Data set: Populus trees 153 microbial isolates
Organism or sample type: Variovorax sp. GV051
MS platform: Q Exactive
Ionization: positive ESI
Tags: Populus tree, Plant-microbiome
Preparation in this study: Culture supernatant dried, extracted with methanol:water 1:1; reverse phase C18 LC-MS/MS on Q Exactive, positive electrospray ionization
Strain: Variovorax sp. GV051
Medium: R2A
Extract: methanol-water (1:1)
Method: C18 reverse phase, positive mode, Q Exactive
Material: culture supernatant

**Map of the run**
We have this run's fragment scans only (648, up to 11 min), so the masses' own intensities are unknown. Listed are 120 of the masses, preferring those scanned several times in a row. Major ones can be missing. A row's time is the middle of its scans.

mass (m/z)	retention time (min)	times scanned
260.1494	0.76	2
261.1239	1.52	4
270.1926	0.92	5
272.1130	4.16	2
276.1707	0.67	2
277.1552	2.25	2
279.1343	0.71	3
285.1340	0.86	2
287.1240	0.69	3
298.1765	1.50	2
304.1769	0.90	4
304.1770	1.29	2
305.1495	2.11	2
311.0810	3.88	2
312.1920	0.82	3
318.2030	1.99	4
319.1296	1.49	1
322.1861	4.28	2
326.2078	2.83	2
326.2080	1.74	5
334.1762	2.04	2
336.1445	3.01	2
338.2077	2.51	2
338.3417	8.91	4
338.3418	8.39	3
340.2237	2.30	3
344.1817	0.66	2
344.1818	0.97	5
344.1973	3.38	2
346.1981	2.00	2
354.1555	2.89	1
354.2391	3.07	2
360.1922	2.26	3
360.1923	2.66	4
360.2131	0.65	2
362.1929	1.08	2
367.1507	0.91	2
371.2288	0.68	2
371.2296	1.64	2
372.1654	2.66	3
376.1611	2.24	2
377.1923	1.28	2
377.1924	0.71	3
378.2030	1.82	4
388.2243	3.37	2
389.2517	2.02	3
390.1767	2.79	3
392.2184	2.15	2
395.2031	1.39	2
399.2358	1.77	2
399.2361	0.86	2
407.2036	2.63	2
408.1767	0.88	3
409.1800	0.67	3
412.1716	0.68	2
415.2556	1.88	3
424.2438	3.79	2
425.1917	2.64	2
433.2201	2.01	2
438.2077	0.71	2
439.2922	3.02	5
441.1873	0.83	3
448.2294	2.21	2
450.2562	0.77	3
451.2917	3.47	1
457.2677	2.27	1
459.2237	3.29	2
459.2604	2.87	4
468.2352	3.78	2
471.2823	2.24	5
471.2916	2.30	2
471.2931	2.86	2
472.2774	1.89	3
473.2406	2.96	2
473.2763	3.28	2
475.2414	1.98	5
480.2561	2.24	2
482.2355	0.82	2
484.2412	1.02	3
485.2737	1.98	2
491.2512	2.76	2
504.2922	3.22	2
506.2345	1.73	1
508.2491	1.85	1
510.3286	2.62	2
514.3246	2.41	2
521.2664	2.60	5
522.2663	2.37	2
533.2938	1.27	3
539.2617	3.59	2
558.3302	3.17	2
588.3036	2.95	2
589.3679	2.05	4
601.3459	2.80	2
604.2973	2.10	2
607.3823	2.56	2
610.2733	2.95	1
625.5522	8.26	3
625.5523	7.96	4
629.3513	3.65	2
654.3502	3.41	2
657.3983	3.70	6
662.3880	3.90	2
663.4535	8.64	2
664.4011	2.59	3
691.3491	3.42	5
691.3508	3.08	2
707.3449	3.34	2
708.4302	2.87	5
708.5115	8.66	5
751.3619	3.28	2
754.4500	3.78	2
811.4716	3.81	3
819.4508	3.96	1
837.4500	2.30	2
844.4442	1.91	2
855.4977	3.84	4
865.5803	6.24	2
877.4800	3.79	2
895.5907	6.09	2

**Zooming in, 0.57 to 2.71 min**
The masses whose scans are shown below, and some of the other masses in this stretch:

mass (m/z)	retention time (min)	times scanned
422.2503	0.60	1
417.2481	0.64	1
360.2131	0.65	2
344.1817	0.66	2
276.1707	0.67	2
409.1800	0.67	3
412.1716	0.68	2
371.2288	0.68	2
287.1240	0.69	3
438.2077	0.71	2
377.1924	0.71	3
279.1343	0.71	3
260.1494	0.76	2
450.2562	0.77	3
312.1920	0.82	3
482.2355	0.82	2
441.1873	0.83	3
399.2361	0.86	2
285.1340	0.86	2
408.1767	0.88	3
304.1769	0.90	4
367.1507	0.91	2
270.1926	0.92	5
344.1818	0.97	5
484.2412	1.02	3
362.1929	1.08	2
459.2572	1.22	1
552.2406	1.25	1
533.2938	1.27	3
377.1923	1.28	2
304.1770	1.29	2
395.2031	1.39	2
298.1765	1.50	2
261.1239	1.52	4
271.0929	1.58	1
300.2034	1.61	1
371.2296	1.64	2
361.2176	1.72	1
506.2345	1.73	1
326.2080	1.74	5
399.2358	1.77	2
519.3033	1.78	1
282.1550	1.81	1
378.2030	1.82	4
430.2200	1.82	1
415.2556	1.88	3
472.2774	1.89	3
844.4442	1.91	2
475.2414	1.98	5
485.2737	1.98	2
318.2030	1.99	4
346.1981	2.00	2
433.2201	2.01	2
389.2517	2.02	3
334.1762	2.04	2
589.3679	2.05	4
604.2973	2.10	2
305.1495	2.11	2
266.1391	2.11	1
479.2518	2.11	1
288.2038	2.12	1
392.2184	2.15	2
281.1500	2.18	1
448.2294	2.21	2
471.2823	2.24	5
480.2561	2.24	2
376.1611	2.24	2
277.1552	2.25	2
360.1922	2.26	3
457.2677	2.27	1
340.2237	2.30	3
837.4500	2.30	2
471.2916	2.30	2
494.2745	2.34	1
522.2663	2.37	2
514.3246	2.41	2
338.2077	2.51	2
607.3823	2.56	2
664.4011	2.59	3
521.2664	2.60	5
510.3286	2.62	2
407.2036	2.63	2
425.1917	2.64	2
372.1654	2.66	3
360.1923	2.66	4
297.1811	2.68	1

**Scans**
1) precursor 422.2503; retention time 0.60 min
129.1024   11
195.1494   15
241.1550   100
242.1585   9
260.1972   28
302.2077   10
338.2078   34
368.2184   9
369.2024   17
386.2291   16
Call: C18H36N3O8+; most likely C18H35N3O8 as [M+H]+. No structure assigned.
Annotated peaks:
195.1494 = C11H19N2O+
241.1550 = C12H21N2O3+ loss of C6H15NO5
260.1972 = C12H26N3O3+ loss of C6H10O5
302.2077 = C14H28N3O4+ loss of C4H8O4
338.2078 = C17H28N3O4+
368.2184 = C18H30N3O5+ loss of 3 H2O
369.2024 = C18H29N2O6+ loss of 2 H2O + NH3
386.2291 = C18H32N3O6+ loss of 2 H2O

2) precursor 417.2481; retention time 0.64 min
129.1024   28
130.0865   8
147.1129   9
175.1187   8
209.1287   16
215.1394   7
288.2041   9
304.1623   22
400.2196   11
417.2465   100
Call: Composition C17H33N6O6+; not identified further.
Annotated peaks:
130.0865 = C6H12NO2+
147.1129 = C6H15N2O2+
175.1187 = C6H15N4O2+
209.1287 = C11H17N2O2+
215.1394 = C10H19N2O3+
288.2041 = C12H26N5O3+ loss of C5H7NO3
304.1623 = C11H22N5O5+ loss of C6H11NO
400.2196 = C17H30N5O6+ loss of NH3
417.2465 = C17H33N6O6+ (precursor)

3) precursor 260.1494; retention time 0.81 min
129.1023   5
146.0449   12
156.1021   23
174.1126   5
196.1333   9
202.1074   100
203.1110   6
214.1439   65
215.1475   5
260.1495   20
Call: C12H22NO5+; most likely C12H21NO5 as [M+H]+. No structure assigned. Likely class: Carboxylic acids and derivatives.
Annotated peaks:
146.0449 = C5H8NO4+ loss of C7H14O
156.1021 = C8H14NO2+ loss of C4H8O3
174.1126 = C8H16NO3+ loss of C4H6O2
196.1333 = C11H18NO2+ loss of CH2O2 + H2O
202.1074 = C9H16NO4+ loss of C3H6O
214.1439 = C11H20NO3+ loss of CH2O2
260.1495 = C12H22NO5+ (precursor)

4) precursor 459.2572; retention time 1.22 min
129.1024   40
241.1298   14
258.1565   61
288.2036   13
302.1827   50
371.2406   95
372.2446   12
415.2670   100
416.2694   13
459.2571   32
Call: Neutral losses: CO2 to 415.2670.

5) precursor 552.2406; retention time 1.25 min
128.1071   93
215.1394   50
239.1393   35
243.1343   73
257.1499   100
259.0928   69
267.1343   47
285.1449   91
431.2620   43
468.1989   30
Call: C22H38N3O13+; most likely C22H37N3O13 as [M+H]+. No structure assigned.
Annotated peaks:
128.1071 = C7H14NO+
215.1394 = C10H19N2O3+
239.1393 = C12H19N2O3+
243.1343 = C11H19N2O4+
257.1499 = C12H21N2O4+
259.0928 = C10H15N2O6+
267.1343 = C13H19N2O4+
285.1449 = C13H21N2O5+
468.1989 = C21H30N3O9+

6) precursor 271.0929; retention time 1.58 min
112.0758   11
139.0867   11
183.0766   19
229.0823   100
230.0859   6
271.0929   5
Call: C11H15N2O6+; most likely C11H14N2O6 as [M+H]+. No structure assigned. Likely class: Carboxylic acids and derivatives.
Annotated peaks:
112.0758 = C6H10NO+ loss of C5H5NO5
139.0867 = C7H11N2O+ loss of C4H4O5
183.0766 = C8H11N2O3+ loss of C3H4O3
229.0823 = C9H13N2O5+ loss of C2H2O
271.0929 = C11H15N2O6+ (precursor)

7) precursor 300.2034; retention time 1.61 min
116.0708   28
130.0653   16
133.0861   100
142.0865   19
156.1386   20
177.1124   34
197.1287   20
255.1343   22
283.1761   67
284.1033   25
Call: Composition C12H30NO7+; not identified further.
Annotated peaks:
133.0861 = C6H13O3+
156.1386 = C9H18NO+
283.1761 = C12H27O7+ loss of NH3

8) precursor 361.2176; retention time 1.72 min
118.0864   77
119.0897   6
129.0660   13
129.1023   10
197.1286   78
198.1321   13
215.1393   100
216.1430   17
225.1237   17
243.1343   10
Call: Tentative composition C16H30N3O6+. The selected precursor is its M+1 isotope peak.

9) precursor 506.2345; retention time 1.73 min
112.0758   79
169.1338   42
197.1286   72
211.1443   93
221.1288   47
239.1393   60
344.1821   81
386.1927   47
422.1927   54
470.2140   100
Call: C21H36N3O11+; most likely C21H35N3O11 as [M+H]+. No structure assigned.
Annotated peaks:
112.0758 = C6H10NO+
169.1338 = C9H17N2O+
197.1286 = C10H17N2O2+
211.1443 = C11H19N2O2+
221.1288 = C12H17N2O2+
239.1393 = C12H19N2O3+
344.1821 = C15H26N3O6+ loss of C6H10O5
386.1927 = C17H28N3O7+ loss of C4H8O4
422.1927 = C20H28N3O7+
470.2140 = C21H32N3O9+ loss of 2 H2O

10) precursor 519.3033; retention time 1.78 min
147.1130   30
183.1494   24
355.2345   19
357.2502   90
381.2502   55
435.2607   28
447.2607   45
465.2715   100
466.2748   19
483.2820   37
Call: C23H43N4O9+; most likely C23H42N4O9 as [M+H]+. No structure assigned.
Annotated peaks:
147.1130 = C6H15N2O2+
183.1494 = C10H19N2O+
355.2345 = C17H31N4O4+ loss of C6H12O5
357.2502 = C17H33N4O4+ loss of C6H10O5
381.2502 = C19H33N4O4+ loss of C4H10O5
465.2715 = C23H37N4O6+ loss of 3 H2O
483.2820 = C23H39N4O7+ loss of 2 H2O

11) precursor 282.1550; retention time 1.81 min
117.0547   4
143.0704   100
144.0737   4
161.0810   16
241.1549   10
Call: Ranked ion formulas (unconfirmed): C11H24NO7+ 0.73. If C11H24NO7+: assigned product ions: 161.0810 C7H13O4+, 143.0704 C7H11O3+.

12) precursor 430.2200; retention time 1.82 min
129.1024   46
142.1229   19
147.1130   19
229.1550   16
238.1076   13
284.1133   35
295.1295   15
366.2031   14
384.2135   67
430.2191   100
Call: C19H32N3O8+; most likely C19H31N3O8 as [M+H]+. No structure assigned.
Annotated peaks:
142.1229 = C8H16NO+
147.1130 = C6H15N2O2+
229.1550 = C11H21N2O3+
238.1076 = C12H16NO4+ loss of C7H16N2O4
284.1133 = C13H18NO6+ loss of C6H14N2O2
295.1295 = C14H19N2O5+ loss of C5H13NO3
366.2031 = C18H28N3O5+ loss of CH2O2 + H2O
384.2135 = C18H30N3O6+ loss of CH2O2
430.2191 = C19H32N3O8+ (precursor)

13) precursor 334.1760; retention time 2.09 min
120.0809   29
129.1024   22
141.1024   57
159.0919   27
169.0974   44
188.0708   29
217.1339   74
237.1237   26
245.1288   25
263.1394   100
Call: C17H24N3O4+; most likely C17H23N3O4 as [M+H]+. No structure assigned.
Annotated peaks:
141.1024 = C7H13N2O+ loss of C10H11NO3
159.0919 = C10H11N2+ loss of C7H13NO4
169.0974 = C8H13N2O2+ loss of C9H11NO2
188.0708 = C11H10NO2+ loss of C6H14N2O2
217.1339 = C13H17N2O+ loss of C4H7NO3
237.1237 = C12H17N2O3+ loss of C5H7NO
245.1288 = C14H17N2O2+ loss of C3H7NO2
263.1394 = C14H19N2O3+ loss of C3H5NO

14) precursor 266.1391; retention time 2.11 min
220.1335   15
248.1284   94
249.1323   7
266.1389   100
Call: Composition C14H20NO4+; not identified further.
Annotated peaks:
220.1335 = C13H18NO2+ loss of CH2O2
248.1284 = C14H18NO3+ loss of H2O
266.1389 = C14H20NO4+ (precursor)

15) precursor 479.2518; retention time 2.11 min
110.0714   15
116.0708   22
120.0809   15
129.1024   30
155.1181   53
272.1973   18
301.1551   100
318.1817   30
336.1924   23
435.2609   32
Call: Neutral losses: CO2 to 435.2609. Small ions: 155.1181 C8H15N2O+, 116.0708 C5H10NO2+, 110.0714 C5H8N3+. Often a marker: 110.0714 (histidine immonium); isomers are possible.

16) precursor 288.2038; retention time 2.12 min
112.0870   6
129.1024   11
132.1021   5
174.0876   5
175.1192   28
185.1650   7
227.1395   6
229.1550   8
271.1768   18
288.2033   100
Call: C12H26N5O3+; most likely C12H25N5O3 as [M+H]+. No structure assigned. Likely class: Carboxylic acids and derivatives.
Annotated peaks:
112.0870 = C5H10N3+ loss of C7H16N2O3
132.1021 = C6H14NO2+ loss of C6H12N4O
174.0876 = C6H12N3O3+ loss of C6H14N2
175.1192 = C6H15N4O2+ loss of C6H11NO
185.1650 = C10H21N2O+ loss of C2H5N3O2
227.1395 = C11H19N2O3+ loss of CH7N3
229.1550 = C11H21N2O3+ loss of CH5N3
271.1768 = C12H23N4O3+ loss of NH3
288.2033 = C12H26N5O3+ (precursor)

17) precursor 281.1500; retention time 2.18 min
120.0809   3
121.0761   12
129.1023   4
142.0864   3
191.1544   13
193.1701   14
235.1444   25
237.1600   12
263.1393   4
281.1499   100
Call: C14H21N2O4+; most likely C14H20N2O4 as [M+H]+. No structure assigned. Likely class: Carboxylic acids and derivatives.
Annotated peaks:
121.0761 = C7H9N2+ loss of C7H12O4
142.0864 = C7H12NO2+ loss of C7H9NO2
191.1544 = C12H19N2+ loss of C2H2O4
193.1701 = C12H21N2+ loss of C2O4
235.1444 = C13H19N2O2+ loss of CH2O2
237.1600 = C13H21N2O2+ loss of CO2
263.1393 = C14H19N2O3+ loss of H2O
281.1499 = C14H21N2O4+ (precursor)

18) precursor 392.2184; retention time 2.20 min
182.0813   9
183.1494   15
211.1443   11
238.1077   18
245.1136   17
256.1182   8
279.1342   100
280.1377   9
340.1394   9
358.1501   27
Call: Composition C20H30N3O5+; not identified further. May be an in-source fragment.
Annotated peaks:
182.0813 = C9H12NO3+
183.1494 = C10H19N2O+
211.1443 = C11H19N2O2+ loss of C9H11NO3
238.1077 = C12H16NO4+ loss of C8H14N2O
245.1136 = C10H17N2O5+ loss of C10H13N
256.1182 = C12H18NO5+ loss of C8H12N2
279.1342 = C14H19N2O4+ loss of C6H11NO

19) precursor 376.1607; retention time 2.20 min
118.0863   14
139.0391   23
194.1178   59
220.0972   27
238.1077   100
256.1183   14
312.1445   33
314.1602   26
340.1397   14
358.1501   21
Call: Composition C16H26NO9+; not identified further. Likely class: Carboxylic acids and derivatives.
Annotated peaks:
118.0863 = C5H12NO2+
139.0391 = C7H7O3+
194.1178 = C11H16NO2+ loss of C5H10O7
238.1077 = C12H16NO4+ loss of C4H10O5
256.1183 = C12H18NO5+ loss of C4H8O4
312.1445 = C15H22NO6+ loss of CH2O2 + H2O
314.1602 = C15H24NO6+ loss of CH2O3
340.1397 = C16H22NO7+ loss of 2 H2O
358.1501 = C16H24NO8+ loss of H2O

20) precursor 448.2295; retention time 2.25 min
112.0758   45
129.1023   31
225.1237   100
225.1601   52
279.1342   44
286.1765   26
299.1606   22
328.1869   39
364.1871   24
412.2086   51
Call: C19H34N3O9+; most likely C19H33N3O9 as [M+H]+. No structure assigned.
Annotated peaks:
112.0758 = C6H10NO+
225.1237 = C11H17N2O3+
225.1601 = C12H21N2O2+
286.1765 = C13H24N3O4+ loss of C6H10O5
299.1606 = C14H23N2O5+ loss of C5H11NO4
328.1869 = C15H26N3O5+ loss of C4H8O4
364.1871 = C18H26N3O5+
412.2086 = C19H30N3O7+ loss of 2 H2O

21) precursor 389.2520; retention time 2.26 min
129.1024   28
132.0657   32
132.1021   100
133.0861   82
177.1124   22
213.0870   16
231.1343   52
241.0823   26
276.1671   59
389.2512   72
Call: C16H33N6O5+; most likely C16H32N6O5 as [M+H]+. No structure assigned.
Annotated peaks:
132.0657 = C5H10NO3+
132.1021 = C6H14NO2+
133.0861 = C6H13O3+
177.1124 = C8H17O4+
213.0870 = C9H13N2O4+ loss of C7H20N4O
231.1343 = C10H19N2O4+ loss of C6H14N4O
276.1671 = C10H22N5O4+ loss of C6H11NO
389.2512 = C16H33N6O5+ (precursor)

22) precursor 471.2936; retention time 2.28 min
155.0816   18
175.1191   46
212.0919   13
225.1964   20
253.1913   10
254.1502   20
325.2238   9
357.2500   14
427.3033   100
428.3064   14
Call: Neutral losses: CO2 to 427.3033. Small ions: 155.0816 C7H11N2O2+. Ranked ion formulas (unconfirmed): C21H39N6O6+ 0.09.

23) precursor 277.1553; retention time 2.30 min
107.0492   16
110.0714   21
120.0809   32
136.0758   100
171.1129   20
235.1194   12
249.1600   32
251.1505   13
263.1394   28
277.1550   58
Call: C15H21N2O3+; most likely C15H20N2O3 as [M+H]+. No structure assigned. Likely class: Carboxylic acids and derivatives.
Annotated peaks:
107.0492 = C7H7O+ loss of C8H14N2O2
136.0758 = C8H10NO+ loss of C7H11NO2
171.1129 = C8H15N2O2+ loss of C7H6O
249.1600 = C14H21N2O2+ loss of CO
263.1394 = C14H19N2O3+ loss of CH2
277.1550 = C15H21N2O3+ (precursor)

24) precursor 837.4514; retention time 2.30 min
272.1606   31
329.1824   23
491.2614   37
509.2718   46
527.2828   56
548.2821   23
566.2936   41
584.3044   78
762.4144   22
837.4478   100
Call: No annotation.

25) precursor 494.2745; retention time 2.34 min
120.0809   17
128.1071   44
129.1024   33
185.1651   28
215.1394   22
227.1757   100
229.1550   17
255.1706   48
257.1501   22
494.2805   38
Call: Small ions: 128.1071 C7H14NO+.

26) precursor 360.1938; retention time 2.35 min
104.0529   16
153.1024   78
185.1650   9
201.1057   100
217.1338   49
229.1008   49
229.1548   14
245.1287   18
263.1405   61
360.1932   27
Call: C16H30N3O4S+; most likely C16H29N3O4S as [M+H]+. No structure assigned.
Annotated peaks:
104.0529 = C4H10NS+
153.1024 = C8H13N2O+
185.1650 = C10H21N2O+ loss of C6H9NO3S
201.1057 = C9H17N2OS+ loss of C7H13NO3
217.1338 = C13H17N2O+
229.1008 = C10H17N2O2S+ loss of C6H13NO2
229.1548 = C11H21N2O3+ loss of C5H9NOS
245.1287 = C14H17N2O2+
360.1932 = C16H30N3O4S+ (precursor)

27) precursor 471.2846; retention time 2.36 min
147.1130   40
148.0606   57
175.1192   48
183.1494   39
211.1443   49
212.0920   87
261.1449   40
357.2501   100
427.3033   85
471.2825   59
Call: Small ions: 148.0606 C5H10NO4+, 147.1130 C6H15N2O2+.

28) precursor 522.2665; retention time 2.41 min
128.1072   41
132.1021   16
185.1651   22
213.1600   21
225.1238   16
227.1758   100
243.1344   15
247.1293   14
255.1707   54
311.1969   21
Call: Small ions: 132.1021 C6H14NO2+, 128.1072 C7H14NO+. Ranked ion formulas (unconfirmed): C22H40N3O11+ 0.15.

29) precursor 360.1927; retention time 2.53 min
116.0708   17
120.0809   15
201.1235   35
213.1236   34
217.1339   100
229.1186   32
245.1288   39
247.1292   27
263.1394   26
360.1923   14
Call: Reads as calcium adduct ion (CaC15H32N2O5+).

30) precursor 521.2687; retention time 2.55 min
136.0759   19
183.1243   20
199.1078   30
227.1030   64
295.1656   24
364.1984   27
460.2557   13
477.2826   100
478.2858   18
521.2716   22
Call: Small ions: 136.0759 C8H10NO+. Often a marker: 136.0759 (tyrosine immonium); isomers are possible.

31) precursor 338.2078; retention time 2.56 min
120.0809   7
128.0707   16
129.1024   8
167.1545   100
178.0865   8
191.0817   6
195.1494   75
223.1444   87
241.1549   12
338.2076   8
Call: C17H28N3O4+; most likely C17H27N3O4 as [M+H]+. No structure assigned. Likely class: Carboxylic acids and derivatives.
Annotated peaks:
128.0707 = C6H10NO2+
167.1545 = C10H19N2+ loss of C7H9NO4
178.0865 = C10H12NO2+ loss of C7H16N2O2
191.0817 = C10H11N2O2+ loss of C7H17NO2
195.1494 = C11H19N2O+ loss of C6H9NO3
223.1444 = C12H19N2O2+ loss of C5H9NO2
241.1549 = C12H21N2O3+ loss of C5H7NO
338.2076 = C17H28N3O4+ (precursor)

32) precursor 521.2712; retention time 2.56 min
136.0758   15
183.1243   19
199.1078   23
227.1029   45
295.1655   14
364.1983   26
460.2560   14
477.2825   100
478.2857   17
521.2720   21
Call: Tentative composition C24H37N6O7+.
Annotated peaks:
136.0758 = C8H10NO+
183.1243 = C8H15N4O+
199.1078 = C9H15N2O3+
227.1029 = C10H15N2O4+
295.1655 = C15H23N2O4+
364.1983 = C17H26N5O4+ loss of C7H11NO3
460.2560 = C23H34N5O5+ loss of CH3NO2
477.2825 = C23H37N6O5+ loss of CO2
521.2720 = C24H37N6O7+ (precursor)

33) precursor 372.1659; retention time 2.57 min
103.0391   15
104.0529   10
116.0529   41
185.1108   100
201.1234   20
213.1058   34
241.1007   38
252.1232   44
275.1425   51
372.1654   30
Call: Composition C17H26NO8+; not identified further. This scan alone may not settle the call. Much of the strong signal is not assigned to this ion.

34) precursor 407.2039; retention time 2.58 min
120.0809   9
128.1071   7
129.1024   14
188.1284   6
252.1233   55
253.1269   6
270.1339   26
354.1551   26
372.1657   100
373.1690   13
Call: Small ions: 128.1071 C7H14NO+.

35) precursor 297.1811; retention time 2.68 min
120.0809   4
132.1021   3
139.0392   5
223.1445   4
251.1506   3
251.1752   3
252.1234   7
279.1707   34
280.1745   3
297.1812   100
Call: Composition C15H25N2O4+; not identified further.
Annotated peaks:
132.1021 = C6H14NO2+ loss of C9H11NO2
139.0392 = C7H7O3+ loss of C8H18N2O
223.1445 = C12H19N2O2+ loss of C3H6O2
251.1752 = C14H23N2O2+ loss of CH2O2
252.1234 = C13H18NO4+ loss of C2H7N
279.1707 = C15H23N2O3+ loss of H2O
297.1812 = C15H25N2O4+ (precursor)

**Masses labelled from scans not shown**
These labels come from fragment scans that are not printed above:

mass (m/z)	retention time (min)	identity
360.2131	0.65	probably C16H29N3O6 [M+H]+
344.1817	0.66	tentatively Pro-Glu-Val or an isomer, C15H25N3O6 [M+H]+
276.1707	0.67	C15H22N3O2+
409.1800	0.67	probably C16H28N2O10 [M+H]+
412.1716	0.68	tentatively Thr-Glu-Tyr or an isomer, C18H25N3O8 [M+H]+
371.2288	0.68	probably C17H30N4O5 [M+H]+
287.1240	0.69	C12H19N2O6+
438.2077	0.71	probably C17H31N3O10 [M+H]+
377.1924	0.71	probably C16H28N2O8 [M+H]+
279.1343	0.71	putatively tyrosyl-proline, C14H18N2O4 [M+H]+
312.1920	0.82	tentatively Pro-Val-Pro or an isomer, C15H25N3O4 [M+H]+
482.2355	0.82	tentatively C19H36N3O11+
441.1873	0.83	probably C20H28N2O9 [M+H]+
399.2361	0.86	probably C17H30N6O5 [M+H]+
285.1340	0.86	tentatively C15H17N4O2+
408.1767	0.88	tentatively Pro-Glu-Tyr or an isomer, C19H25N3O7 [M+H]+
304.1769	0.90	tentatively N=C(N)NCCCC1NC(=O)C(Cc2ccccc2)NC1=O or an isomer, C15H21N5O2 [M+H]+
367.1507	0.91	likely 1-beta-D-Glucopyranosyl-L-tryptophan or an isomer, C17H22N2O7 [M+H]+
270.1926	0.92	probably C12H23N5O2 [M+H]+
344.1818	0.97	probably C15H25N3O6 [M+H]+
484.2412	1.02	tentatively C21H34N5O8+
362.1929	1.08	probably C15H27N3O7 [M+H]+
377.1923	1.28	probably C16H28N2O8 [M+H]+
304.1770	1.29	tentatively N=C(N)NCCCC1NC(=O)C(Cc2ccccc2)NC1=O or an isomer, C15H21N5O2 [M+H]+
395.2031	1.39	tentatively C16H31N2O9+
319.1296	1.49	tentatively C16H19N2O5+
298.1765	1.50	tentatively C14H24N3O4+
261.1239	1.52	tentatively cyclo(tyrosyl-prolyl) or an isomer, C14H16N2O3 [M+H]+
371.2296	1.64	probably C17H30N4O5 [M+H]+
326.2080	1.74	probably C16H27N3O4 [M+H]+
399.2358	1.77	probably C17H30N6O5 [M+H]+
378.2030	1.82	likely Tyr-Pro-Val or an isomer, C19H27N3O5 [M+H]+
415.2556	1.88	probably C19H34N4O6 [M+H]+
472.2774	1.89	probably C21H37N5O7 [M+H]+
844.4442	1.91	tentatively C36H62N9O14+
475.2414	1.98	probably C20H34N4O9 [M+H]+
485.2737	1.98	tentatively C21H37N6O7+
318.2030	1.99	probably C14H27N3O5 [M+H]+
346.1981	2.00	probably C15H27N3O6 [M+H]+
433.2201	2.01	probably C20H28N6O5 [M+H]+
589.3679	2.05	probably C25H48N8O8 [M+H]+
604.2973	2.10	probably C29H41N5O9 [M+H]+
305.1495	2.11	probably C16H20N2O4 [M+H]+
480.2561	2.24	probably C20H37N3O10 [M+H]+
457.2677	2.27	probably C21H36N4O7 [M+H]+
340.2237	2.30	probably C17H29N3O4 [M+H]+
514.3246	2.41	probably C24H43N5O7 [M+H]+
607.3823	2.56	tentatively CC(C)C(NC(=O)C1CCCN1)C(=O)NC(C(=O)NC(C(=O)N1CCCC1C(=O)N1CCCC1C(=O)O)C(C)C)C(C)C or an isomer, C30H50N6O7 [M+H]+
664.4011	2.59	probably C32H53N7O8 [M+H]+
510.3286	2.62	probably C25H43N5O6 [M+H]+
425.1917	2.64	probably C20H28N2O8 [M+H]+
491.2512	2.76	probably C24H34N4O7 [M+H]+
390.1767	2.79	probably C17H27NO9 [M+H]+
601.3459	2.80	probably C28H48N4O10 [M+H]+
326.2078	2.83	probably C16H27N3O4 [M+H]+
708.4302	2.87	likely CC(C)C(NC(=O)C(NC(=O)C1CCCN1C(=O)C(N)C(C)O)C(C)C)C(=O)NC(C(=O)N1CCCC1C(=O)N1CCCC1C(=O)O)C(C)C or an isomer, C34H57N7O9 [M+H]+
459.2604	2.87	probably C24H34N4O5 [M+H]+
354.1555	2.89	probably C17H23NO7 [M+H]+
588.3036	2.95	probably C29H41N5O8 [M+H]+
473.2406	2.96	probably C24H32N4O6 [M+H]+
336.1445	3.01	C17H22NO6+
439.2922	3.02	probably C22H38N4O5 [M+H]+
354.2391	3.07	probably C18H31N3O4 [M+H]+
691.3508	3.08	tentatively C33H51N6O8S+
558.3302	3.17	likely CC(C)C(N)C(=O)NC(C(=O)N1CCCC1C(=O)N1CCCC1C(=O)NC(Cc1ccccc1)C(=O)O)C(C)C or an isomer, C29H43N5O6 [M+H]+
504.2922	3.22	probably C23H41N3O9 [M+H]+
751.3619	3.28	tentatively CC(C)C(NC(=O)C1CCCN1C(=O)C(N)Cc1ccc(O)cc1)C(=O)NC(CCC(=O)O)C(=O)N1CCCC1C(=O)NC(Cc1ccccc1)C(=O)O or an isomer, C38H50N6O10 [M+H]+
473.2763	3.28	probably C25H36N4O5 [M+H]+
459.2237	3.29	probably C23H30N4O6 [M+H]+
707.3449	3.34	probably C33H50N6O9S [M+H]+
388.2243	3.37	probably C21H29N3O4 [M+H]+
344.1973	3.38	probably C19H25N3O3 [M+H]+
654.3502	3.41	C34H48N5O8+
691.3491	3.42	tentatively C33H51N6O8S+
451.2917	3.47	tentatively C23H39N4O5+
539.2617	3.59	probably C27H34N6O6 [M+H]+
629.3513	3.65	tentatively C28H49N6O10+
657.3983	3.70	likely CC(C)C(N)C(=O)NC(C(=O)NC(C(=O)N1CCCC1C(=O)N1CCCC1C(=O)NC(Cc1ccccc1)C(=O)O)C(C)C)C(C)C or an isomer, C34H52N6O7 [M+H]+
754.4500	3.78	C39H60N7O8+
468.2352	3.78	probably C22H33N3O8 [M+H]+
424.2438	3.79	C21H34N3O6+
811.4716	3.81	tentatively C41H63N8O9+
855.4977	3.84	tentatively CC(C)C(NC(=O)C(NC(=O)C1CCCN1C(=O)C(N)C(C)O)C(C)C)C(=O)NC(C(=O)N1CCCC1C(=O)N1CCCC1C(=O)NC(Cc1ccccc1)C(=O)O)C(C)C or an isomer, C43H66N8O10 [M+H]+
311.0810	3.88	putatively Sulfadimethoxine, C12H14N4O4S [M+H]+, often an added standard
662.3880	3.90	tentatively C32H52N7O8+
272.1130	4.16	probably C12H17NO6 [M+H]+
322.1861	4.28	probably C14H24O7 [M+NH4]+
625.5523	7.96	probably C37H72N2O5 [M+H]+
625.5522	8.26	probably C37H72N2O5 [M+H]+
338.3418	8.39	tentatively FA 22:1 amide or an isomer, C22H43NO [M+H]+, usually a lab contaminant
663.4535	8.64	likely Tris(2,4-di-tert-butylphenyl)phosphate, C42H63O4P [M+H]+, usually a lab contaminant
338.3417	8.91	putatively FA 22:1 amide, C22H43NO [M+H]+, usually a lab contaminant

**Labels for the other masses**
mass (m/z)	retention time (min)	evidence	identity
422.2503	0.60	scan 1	probably C18H35N3O8 [M+H]+
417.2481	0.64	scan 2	C17H33N6O6+
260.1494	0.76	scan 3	probably C12H21NO5 [M+H]+
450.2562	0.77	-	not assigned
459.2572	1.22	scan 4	not assigned
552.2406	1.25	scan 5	probably C22H37N3O13 [M+H]+
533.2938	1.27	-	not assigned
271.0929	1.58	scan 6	probably C11H14N2O6 [M+H]+
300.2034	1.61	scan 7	C12H30NO7+
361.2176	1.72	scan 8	perhaps an isotope peak of C16H30N3O6+
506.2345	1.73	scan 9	probably C21H35N3O11 [M+H]+
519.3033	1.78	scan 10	probably C23H42N4O9 [M+H]+
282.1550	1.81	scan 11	not assigned
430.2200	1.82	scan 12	probably C19H31N3O8 [M+H]+
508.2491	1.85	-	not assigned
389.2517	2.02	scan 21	probably C16H32N6O5 [M+H]+
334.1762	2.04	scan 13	probably C17H23N3O4 [M+H]+
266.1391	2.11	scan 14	C14H20NO4+
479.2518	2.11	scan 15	not assigned
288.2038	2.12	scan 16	probably C12H25N5O3 [M+H]+
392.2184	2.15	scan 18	C20H30N3O5+
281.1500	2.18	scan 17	probably C14H20N2O4 [M+H]+
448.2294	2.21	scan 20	probably C19H33N3O9 [M+H]+
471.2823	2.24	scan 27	not assigned
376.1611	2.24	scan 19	C16H26NO9+
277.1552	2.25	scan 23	probably C15H20N2O3 [M+H]+
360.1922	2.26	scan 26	probably C16H29N3O4S [M+H]+
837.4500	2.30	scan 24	not assigned
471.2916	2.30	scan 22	not assigned
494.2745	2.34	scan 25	not assigned
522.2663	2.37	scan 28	not assigned
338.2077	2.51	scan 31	probably C17H27N3O4 [M+H]+
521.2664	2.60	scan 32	tentatively C24H37N6O7+
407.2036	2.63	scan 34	not assigned
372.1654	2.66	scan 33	probably C17H26NO8+ (the spectrum may be mixed)
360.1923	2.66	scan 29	probably a calcium adduct ion
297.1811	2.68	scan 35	C15H25N2O4+
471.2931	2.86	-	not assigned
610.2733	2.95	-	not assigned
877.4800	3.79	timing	probably [M+Na]+ of the molecule that gives 855.4977 (C43H66N8O10)
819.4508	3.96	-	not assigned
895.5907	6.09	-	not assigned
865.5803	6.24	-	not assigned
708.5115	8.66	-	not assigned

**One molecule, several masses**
- At 3.84 min, 2 masses probably come from one molecule, tentatively CC(C)C(NC(=O)C(NC(=O)C1CCCN1C(=O)C(N)C(C)O)C(C)C)C(=O)NC(C(=O)N1CCCC1C(=O)N1CCCC1C(=O)NC(Cc1ccccc1)C(=O)O)C(C)C or an isomer (C43H66N8O10): 855.4977 [M+H]+ and 877.4800 [M+Na]+.